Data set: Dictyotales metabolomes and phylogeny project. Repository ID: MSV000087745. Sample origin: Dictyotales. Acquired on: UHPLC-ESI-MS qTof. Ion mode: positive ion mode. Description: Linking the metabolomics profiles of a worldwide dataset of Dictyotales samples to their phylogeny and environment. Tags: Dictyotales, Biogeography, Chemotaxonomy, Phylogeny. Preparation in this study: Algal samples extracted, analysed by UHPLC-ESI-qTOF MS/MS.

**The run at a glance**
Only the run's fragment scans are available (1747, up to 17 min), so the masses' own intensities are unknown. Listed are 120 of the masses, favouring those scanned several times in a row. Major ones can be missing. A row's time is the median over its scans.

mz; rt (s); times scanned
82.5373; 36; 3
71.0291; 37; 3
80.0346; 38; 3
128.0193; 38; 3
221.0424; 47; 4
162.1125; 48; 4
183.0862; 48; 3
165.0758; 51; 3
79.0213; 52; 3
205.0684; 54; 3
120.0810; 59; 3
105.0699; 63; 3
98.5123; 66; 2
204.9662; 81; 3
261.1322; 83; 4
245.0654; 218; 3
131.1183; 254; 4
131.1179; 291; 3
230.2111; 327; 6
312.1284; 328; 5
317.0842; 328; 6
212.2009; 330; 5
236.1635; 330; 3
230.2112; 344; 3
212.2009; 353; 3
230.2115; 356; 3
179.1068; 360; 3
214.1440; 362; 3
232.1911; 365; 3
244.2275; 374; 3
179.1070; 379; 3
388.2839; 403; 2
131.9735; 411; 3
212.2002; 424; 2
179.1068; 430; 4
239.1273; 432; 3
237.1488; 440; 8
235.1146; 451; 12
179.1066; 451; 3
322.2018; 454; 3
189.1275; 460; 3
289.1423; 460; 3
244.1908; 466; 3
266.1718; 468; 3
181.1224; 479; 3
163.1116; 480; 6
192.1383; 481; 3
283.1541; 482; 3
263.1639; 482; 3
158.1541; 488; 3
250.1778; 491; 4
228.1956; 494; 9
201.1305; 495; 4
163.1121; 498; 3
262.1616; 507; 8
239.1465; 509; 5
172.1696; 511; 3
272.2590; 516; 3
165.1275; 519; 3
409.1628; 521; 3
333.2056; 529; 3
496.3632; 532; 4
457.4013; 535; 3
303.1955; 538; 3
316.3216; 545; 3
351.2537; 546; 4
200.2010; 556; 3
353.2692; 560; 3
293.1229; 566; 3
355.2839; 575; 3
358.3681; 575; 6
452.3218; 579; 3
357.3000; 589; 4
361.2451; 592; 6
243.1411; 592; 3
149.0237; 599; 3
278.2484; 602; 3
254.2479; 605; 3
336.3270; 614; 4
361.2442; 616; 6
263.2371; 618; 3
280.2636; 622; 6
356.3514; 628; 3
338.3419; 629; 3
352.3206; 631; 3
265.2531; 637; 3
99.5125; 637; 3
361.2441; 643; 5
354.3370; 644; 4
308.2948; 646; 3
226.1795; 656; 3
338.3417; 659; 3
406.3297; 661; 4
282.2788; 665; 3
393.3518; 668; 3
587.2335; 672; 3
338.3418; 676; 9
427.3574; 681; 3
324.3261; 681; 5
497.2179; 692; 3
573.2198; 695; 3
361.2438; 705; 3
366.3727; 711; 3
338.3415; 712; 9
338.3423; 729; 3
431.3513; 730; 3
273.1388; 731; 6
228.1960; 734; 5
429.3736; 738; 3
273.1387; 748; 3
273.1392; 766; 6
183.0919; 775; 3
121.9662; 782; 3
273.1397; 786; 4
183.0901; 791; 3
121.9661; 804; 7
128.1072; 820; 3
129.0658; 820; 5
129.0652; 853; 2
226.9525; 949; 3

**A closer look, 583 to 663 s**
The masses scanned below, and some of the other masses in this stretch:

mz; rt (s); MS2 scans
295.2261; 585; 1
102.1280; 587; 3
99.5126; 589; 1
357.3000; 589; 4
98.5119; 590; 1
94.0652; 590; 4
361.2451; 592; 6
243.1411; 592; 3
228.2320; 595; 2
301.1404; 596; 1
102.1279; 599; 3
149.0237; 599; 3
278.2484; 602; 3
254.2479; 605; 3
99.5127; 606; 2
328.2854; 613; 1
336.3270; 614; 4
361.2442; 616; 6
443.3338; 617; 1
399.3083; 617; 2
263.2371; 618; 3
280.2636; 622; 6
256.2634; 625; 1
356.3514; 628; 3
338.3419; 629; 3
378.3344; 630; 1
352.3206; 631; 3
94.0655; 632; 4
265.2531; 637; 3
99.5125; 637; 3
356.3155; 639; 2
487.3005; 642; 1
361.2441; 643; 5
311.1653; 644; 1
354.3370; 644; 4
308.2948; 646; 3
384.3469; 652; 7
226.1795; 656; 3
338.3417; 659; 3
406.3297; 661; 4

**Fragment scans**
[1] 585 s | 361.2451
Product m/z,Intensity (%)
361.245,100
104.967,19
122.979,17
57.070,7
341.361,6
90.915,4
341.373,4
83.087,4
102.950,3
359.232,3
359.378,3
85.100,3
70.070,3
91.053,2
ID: Fragments with one fitting formula: 57.070 C4H9+.

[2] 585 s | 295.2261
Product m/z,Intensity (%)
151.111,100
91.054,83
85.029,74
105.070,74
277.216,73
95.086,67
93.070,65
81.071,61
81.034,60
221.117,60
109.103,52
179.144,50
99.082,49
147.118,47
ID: A weak lead: FA 18:3;O, C18H30O3, [M+H]+.

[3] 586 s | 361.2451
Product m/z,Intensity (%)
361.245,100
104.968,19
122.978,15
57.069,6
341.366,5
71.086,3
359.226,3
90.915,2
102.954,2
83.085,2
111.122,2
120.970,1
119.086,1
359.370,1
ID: Fragments with one fitting formula: 119.086 C9H11+, 83.085 C6H11+, 71.086 C5H11+, 57.069 C4H9+.

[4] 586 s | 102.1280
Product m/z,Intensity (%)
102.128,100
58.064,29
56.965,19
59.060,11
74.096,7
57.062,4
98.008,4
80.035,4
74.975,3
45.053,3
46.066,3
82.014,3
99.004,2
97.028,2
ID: Tentatively Triethylamine, CCN(CC)CC (C6H15N, [M+H]+).

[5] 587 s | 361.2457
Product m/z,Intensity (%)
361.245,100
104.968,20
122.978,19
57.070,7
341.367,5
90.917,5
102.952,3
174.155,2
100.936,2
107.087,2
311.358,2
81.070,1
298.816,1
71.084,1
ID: Fragments with one fitting formula: 81.070 C6H9+, 57.070 C4H9+.

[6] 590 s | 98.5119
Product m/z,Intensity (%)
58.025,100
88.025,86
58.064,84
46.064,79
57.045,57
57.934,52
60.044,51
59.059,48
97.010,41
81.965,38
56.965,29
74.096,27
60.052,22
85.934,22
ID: No confident match or formula.

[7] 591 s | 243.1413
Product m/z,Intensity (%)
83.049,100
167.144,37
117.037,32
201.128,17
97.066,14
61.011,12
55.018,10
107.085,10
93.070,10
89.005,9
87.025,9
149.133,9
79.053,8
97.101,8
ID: Ion C13H23O2S+, likely [M+H]+ of C13H22O2S; structure open. Confidence 0.96.
Candidates for C13H22O2S [M+H]+, with the chance of each: S-(3-oxoundec-4-enyl) ethanethioate, CCCCCCC=CC(=O)CCSC(C)=O (35%); something else (65%)
Peaks: m/z 149.133 C11H17+ loss of C2H6O2S; m/z 117.037 C5H9OS+; m/z 107.085 C8H11+; m/z 97.101 C7H13+; m/z 93.070 C7H9+; m/z 89.005 C3H5OS+; m/z 83.049 C5H7O+; m/z 79.053 C6H7+; m/z 61.011 C2H5S+; m/z 55.018 C3H3O+

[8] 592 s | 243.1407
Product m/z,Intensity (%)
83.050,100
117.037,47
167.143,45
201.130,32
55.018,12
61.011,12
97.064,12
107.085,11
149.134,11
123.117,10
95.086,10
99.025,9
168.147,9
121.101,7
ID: Tentatively S-(3-oxoundec-4-enyl) ethanethioate, CCCCCCC=CC(=O)CCSC(C)=O or a related isomer (C13H22O2S, [M+H]+). Confidence 0.50. Class: Fatty Acyls.
Candidates for C13H22O2S [M+H]+, with the chance of each: S-(3-oxoundec-4-enyl) ethanethioate, CCCCCCC=CC(=O)CCSC(C)=O (35%); something else (65%)
Peaks: m/z 167.143 C11H19O+ loss of C2H4OS; m/z 123.117 C9H15+; m/z 121.101 C9H13+; m/z 117.037 C5H9OS+; m/z 107.085 C8H11+; m/z 97.064 C6H9O+; m/z 95.086 C7H11+; m/z 83.050 C5H7O+; m/z 61.011 C2H5S+; m/z 55.018 C3H3O+

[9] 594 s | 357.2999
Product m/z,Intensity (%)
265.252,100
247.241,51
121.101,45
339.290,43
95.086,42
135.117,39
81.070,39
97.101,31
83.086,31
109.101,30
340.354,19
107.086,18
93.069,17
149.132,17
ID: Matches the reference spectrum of MG 18:1: C21H40O4, ion [M+H]+. Double-bond position and branching are not determined. (monoacylglycerol).
Peaks: m/z 339.290 C21H39O3+ loss of H2O; m/z 265.252 C18H33O+ loss of C3H8O3; m/z 247.241 C18H31+; m/z 149.132 C11H17+; m/z 135.117 C10H15+; m/z 121.101 C9H13+; m/z 109.101 C8H13+; m/z 107.086 C8H11+; m/z 97.101 C7H13+; m/z 95.086 C7H11+; m/z 93.069 C7H9+; m/z 83.086 C6H11+; m/z 81.070 C6H9+

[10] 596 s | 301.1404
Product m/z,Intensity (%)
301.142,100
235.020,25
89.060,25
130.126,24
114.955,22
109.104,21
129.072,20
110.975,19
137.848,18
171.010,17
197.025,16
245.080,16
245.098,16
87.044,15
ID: Ion formula probably C16H22NaO4+. Much of the strong signal is not assigned to this ion.

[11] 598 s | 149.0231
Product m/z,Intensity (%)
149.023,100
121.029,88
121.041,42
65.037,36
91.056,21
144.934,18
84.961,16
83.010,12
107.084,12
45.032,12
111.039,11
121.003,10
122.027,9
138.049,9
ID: Ion formula C8H5O3+; adduct and structure open.

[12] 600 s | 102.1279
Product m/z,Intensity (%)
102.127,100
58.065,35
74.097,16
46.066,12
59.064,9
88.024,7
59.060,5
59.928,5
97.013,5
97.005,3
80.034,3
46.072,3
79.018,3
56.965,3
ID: Ion C6H16N+, likely [M+H]+ of C6H15N; structure open. Confidence 0.94. Class: Organonitrogen compounds.
Candidates for C6H15N [M+H]+, with the chance of each: Triethylamine, CCN(CC)CC (51%); something else (49%)
Peaks: m/z 102.127 precursor; m/z 74.097 C4H12N+ loss of C2H4; m/z 58.065 C3H8N+ loss of C3H8; m/z 46.066 C2H8N+ loss of C4H8

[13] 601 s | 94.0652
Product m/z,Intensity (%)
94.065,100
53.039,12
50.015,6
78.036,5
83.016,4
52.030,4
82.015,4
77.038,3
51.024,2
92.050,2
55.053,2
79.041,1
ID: Ion formula C6H8N+; adduct and structure open. Confidence 1.00.
Peaks: m/z 94.065 precursor; m/z 77.038 C6H5+ loss of NH3; m/z 55.053 C4H7+ loss of C2HN; m/z 53.039 C4H5+ loss of C2H3N; m/z 51.024 C4H3+ loss of C2H5N; m/z 50.015 C4H2+•

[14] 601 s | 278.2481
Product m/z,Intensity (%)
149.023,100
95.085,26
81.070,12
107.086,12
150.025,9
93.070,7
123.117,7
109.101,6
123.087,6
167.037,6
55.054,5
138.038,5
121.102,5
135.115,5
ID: Ion formula C18H32NO+; adduct and structure open. This scan alone may not settle the call. Much of the strong signal is not assigned to this ion.

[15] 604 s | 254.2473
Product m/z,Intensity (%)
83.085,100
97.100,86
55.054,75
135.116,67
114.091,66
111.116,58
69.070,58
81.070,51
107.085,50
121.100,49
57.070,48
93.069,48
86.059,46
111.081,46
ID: Ion C16H32NO+, likely [M+H]+ of C16H31NO; structure open. Confidence 0.73. Class: Fatty Acyls.
Peaks: m/z 135.116 C10H15+; m/z 114.091 C6H12NO+; m/z 111.116 C8H15+; m/z 111.081 C7H11O+; m/z 107.085 C8H11+; m/z 97.100 C7H13+; m/z 93.069 C7H9+; m/z 86.059 C4H8NO+; m/z 83.085 C6H11+; m/z 81.070 C6H9+; m/z 69.070 C5H9+; m/z 57.070 C4H9+; m/z 55.054 C4H7+

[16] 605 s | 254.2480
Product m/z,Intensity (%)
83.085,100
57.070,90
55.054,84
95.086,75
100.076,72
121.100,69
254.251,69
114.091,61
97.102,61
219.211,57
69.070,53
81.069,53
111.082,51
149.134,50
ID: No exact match. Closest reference: FA 18:1 amide ([M+H]+ 282.2791), shifted by -28.0313 (-C2H4). So [M+H]+ of C16H31NO. Reads as C2H4 fewer (chain two carbons shorter). The scaffold is a hypothesis.
Peaks: m/z 254.251 precursor; m/z 219.211 C16H27+ loss of H2O + NH3; m/z 121.100 C9H13+; m/z 114.091 C6H12NO+; m/z 100.076 C5H10NO+; m/z 97.102 C7H13+; m/z 95.086 C7H11+; m/z 83.085 C6H11+; m/z 81.069 C6H9+; m/z 69.070 C5H9+; m/z 57.070 C4H9+; m/z 55.054 C4H7+

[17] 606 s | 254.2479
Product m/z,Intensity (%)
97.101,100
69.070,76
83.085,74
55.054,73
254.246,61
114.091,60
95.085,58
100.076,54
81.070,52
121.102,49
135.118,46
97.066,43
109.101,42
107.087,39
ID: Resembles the [M+H]+ spectrum of FA 18:1 amide (m/z 282.2791); the precursor differs by -C2H4. Formula C16H31NO, [M+H]+. Reads as C2H4 fewer (chain two carbons shorter). The link is tentative.
Peaks: m/z 254.246 precursor; m/z 121.102 C9H13+; m/z 114.091 C6H12NO+; m/z 109.101 C8H13+; m/z 100.076 C5H10NO+; m/z 97.101 C7H13+; m/z 97.066 C6H9O+; m/z 95.085 C7H11+; m/z 83.085 C6H11+; m/z 81.070 C6H9+; m/z 69.070 C5H9+; m/z 55.054 C4H7+

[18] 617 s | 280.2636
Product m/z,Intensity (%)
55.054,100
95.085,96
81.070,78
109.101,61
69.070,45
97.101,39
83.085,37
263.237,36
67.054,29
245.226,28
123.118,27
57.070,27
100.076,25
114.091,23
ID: A weak lead: FA 18:2 amide, C18H33NO, [M+H]+. Confidence 0.66.
Peaks: m/z 263.237 C18H31O+ loss of NH3; m/z 245.226 C18H29+ loss of H2O + NH3; m/z 123.118 C9H15+; m/z 114.091 C6H12NO+; m/z 109.101 C8H13+; m/z 100.076 C5H10NO+; m/z 97.101 C7H13+; m/z 95.085 C7H11+; m/z 83.085 C6H11+; m/z 81.070 C6H9+; m/z 69.070 C5H9+; m/z 67.054 C5H7+; m/z 57.070 C4H9+; m/z 55.054 C4H7+

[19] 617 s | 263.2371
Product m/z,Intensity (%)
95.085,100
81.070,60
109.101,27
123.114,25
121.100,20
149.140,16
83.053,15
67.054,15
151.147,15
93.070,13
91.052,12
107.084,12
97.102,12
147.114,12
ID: Elutes with scan 18, and together they fit one molecule, C18H33NO, as [M+H]+ there and [M+H-NH3]+ here. So this ion is probably C18H31O+.
Peaks: m/z 109.101 C8H13+; m/z 97.102 C7H13+; m/z 95.085 C7H11+; m/z 93.070 C7H9+; m/z 81.070 C6H9+; m/z 67.054 C5H7+

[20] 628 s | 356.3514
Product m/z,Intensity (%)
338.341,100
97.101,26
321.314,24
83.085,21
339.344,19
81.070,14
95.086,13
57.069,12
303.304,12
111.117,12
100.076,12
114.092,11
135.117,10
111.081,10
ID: Ion formula C22H46NO2+; adduct and structure open. Confidence 1.00. Class: Fatty Acyls.
Peaks: m/z 338.341 C22H44NO+ loss of H2O; m/z 321.314 C22H41O+ loss of H2O + NH3; m/z 303.304 C22H39+ loss of 2 H2O + NH3; m/z 135.117 C10H15+; m/z 114.092 C6H12NO+; m/z 111.117 C8H15+; m/z 111.081 C7H11O+; m/z 100.076 C5H10NO+; m/z 97.101 C7H13+; m/z 95.086 C7H11+; m/z 83.085 C6H11+; m/z 81.070 C6H9+; m/z 57.069 C4H9+

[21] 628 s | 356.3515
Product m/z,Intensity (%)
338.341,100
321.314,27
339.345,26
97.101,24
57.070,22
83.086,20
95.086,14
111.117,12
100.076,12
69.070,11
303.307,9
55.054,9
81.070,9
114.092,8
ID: Ion C22H46NO2+, likely [M+H]+ of C22H45NO2; structure open. Confidence 0.87. Class: Fatty Acyls.
Peaks: m/z 338.341 C22H44NO+ loss of H2O; m/z 321.314 C22H41O+ loss of H2O + NH3; m/z 114.092 C6H12NO+; m/z 111.117 C8H15+; m/z 100.076 C5H10NO+; m/z 97.101 C7H13+; m/z 95.086 C7H11+; m/z 83.086 C6H11+; m/z 81.070 C6H9+; m/z 69.070 C5H9+; m/z 57.070 C4H9+; m/z 55.054 C4H7+

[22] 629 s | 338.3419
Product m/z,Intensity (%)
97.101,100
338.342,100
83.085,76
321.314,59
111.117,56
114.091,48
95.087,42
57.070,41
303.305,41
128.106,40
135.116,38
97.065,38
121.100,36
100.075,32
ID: Elutes with scan 21, and together they fit one molecule, C22H45NO2, as [M+H]+ there and [M+H-H2O]+ here. So this ion is probably C22H44NO+.
Peaks: m/z 338.342 precursor; m/z 321.314 C22H41O+ loss of NH3; m/z 303.305 C22H39+ loss of H2O + NH3; m/z 135.116 C10H15+; m/z 128.106 C7H14NO+; m/z 114.091 C6H12NO+; m/z 111.117 C8H15+; m/z 100.075 C5H10NO+; m/z 97.101 C7H13+; m/z 97.065 C6H9O+; m/z 95.087 C7H11+; m/z 83.085 C6H11+; m/z 57.070 C4H9+

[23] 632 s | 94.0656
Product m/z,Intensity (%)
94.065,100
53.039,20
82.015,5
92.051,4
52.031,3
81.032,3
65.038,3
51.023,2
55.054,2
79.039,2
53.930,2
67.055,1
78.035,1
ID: Ion formula C6H8N+; adduct and structure open. Confidence 1.00. Class: Pyridines and derivatives.
Peaks: m/z 94.065 precursor; m/z 67.055 C5H7+ loss of HCN; m/z 65.038 C5H5+ loss of CH3N; m/z 55.054 C4H7+ loss of C2HN; m/z 53.039 C4H5+ loss of C2H3N; m/z 51.023 C4H3+ loss of C2H5N

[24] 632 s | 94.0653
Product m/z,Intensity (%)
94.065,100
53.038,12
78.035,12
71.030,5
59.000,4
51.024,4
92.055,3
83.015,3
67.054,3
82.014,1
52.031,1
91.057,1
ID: Ion formula C6H8N+; adduct and structure open.

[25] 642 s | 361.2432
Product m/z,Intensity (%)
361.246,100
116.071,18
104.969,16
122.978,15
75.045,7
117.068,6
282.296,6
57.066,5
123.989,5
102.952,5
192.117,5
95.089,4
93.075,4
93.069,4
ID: Fragments with one fitting formula: 116.071 C5H10NO2+, 75.045 C3H7O2+.

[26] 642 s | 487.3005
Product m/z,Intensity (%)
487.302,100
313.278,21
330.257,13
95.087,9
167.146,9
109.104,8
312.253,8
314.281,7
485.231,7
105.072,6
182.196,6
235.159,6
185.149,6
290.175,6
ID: Unassigned.

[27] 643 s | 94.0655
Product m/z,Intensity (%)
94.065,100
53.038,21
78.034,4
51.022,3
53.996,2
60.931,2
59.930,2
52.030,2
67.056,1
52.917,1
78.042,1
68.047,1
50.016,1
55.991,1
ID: Ion formula C6H8N+; adduct and structure open. Confidence 1.00. Class: Pyridines and derivatives.
Peaks: m/z 94.065 precursor; m/z 78.034 C5H4N+ loss of CH4; m/z 53.038 C4H5+ loss of C2H3N; m/z 51.022 C4H3+ loss of C2H5N

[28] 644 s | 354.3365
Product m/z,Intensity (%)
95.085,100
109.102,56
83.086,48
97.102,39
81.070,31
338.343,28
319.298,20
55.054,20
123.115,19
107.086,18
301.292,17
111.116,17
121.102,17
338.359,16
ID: Ion formula C22H44NO2+; adduct and structure open. Confidence 0.92.
Peaks: m/z 319.298 C22H39O+ loss of H2O + NH3; m/z 111.116 C8H15+; m/z 109.102 C8H13+; m/z 107.086 C8H11+; m/z 97.102 C7H13+; m/z 95.085 C7H11+; m/z 83.086 C6H11+; m/z 81.070 C6H9+; m/z 55.054 C4H7+

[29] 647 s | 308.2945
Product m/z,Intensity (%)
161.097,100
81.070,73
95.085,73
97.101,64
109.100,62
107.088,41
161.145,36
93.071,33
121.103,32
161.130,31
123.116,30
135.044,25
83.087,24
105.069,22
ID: Ion formula C20H38NO+; adduct and structure open. Much of the strong signal is not assigned to this ion.

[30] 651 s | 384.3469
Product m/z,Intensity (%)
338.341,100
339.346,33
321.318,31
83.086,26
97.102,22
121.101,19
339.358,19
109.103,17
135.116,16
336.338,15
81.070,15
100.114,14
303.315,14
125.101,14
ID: Ion formula C23H46NO3+; adduct and structure open. Confidence 0.99.
Peaks: m/z 338.341 C22H44NO+ loss of CH2O2; m/z 135.116 C10H15+; m/z 121.101 C9H13+; m/z 97.102 C7H13+; m/z 83.086 C6H11+; m/z 81.070 C6H9+

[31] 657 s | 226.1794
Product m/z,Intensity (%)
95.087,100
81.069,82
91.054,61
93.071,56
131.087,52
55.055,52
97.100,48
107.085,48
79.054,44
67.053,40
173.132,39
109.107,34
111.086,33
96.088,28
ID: Ion formula C13H24NO2+; adduct and structure open. This scan alone may not settle the call. Confidence 0.98.
Peaks: m/z 173.132 C13H17+ loss of 2 H2O + NH3; m/z 107.085 C8H11+; m/z 97.100 C7H13+; m/z 91.054 C7H7+; m/z 81.069 C6H9+; m/z 79.054 C6H7+; m/z 67.053 C5H7+; m/z 55.055 C4H7+

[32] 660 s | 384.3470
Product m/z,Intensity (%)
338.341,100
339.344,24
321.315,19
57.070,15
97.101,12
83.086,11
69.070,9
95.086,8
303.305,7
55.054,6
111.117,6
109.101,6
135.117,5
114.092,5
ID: Ion C23H46NO3+, likely [M+H]+ of C23H45NO3; structure open. Confidence 0.94. Class: Fatty Acyls.
Peaks: m/z 338.341 C22H44NO+ loss of CH2O2; m/z 321.315 C22H41O+ loss of CH5NO2; m/z 303.305 C22H39+; m/z 135.117 C10H15+; m/z 114.092 C6H12NO+; m/z 111.117 C8H15+; m/z 109.101 C8H13+; m/z 97.101 C7H13+; m/z 95.086 C7H11+; m/z 83.086 C6H11+; m/z 69.070 C5H9+; m/z 57.070 C4H9+; m/z 55.054 C4H7+

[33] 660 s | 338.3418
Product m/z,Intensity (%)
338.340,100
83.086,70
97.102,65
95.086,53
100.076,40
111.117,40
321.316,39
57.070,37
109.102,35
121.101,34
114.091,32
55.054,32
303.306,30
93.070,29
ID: Ion formula C22H44NO+; adduct and structure open. Confidence 1.00. Class: Fatty Acyls.
Peaks: m/z 338.340 precursor; m/z 321.316 C22H41O+ loss of NH3; m/z 303.306 C22H39+ loss of H2O + NH3; m/z 121.101 C9H13+; m/z 114.091 C6H12NO+; m/z 111.117 C8H15+; m/z 109.102 C8H13+; m/z 100.076 C5H10NO+; m/z 97.102 C7H13+; m/z 95.086 C7H11+; m/z 93.070 C7H9+; m/z 83.086 C6H11+; m/z 57.070 C4H9+; m/z 55.054 C4H7+

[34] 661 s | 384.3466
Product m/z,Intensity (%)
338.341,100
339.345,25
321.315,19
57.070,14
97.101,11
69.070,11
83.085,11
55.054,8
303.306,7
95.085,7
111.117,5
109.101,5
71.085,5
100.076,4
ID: Ion C23H46NO3+, likely [M+H]+ of C23H45NO3; structure open. Confidence 0.95. Class: Fatty Acyls.
Peaks: m/z 338.341 C22H44NO+ loss of CH2O2; m/z 321.315 C22H41O+ loss of CH5NO2; m/z 303.306 C22H39+; m/z 111.117 C8H15+; m/z 109.101 C8H13+; m/z 100.076 C5H10NO+; m/z 97.101 C7H13+; m/z 95.085 C7H11+; m/z 83.085 C6H11+; m/z 71.085 C5H11+; m/z 69.070 C5H9+; m/z 57.070 C4H9+; m/z 55.054 C4H7+

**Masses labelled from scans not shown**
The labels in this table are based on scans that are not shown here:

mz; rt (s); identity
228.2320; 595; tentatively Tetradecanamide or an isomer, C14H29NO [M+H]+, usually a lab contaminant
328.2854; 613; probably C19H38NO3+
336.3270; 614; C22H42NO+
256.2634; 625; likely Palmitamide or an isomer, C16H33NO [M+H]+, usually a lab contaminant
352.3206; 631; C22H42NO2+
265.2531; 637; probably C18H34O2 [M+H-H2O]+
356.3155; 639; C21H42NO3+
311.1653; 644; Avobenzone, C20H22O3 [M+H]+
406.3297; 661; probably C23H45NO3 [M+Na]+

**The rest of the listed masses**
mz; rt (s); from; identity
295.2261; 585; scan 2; tentatively FA 18:3;O, C18H30O3 [M+H]+
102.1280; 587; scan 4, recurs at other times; tentatively Triethylamine, C6H15N [M+H]+, usually a lab contaminant (perhaps background, or a peak's tail)
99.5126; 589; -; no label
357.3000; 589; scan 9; putatively MG 18:1, C21H40O4 [M+H]+
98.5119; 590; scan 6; no label
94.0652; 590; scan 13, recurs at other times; C6H8N+ (perhaps background, or a peak's tail)
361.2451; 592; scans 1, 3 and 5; no label
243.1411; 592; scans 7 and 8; tentatively S-(3-oxoundec-4-enyl) ethanethioate or an isomer, C13H22O2S [M+H]+
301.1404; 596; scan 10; tentatively C16H22NaO4+ (the spectrum may be mixed)
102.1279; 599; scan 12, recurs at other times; probably C6H15N [M+H]+ (perhaps background, or a peak's tail)
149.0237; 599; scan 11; probably C8H5O3+
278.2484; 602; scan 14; probably C18H32NO+ (the spectrum may be mixed)
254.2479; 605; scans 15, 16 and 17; probably C16H31NO [M+H]+
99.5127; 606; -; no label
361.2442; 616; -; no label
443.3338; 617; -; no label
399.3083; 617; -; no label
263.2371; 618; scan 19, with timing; probably [M+H-NH3]+ of the molecule that gives 280.2636 (tentatively FA 18:2 amide)
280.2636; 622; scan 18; tentatively FA 18:2 amide, C18H33NO [M+H]+
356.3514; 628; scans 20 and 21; probably C22H45NO2 [M+H]+
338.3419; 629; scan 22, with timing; probably [M+H-H2O]+ of the molecule that gives 356.3514 (C22H45NO2)
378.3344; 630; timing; probably [M+Na]+ of the molecule that gives 356.3514 (C22H45NO2)
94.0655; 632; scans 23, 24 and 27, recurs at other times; C6H8N+ (perhaps background, or a peak's tail)
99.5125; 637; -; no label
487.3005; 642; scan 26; no label
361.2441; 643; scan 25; no label
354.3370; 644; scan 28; C22H44NO2+
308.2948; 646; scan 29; probably C20H38NO+ (the spectrum may be mixed)
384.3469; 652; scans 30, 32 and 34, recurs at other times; probably C23H45NO3 [M+H]+ (perhaps background, or a peak's tail)
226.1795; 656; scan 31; probably C13H24NO2+
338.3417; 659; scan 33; C22H44NO+

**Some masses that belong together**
- At 622 s, 2 masses probably come from one molecule, tentatively FA 18:2 amide (C18H33NO): 280.2636 [M+H]+ and 263.2371 [M+H-NH3]+.
- At 628 s, 3 masses probably come from one molecule, C22H45NO2: 356.3514 [M+H]+, 378.3344 [M+Na]+ and 338.3419 [M+H-H2O]+.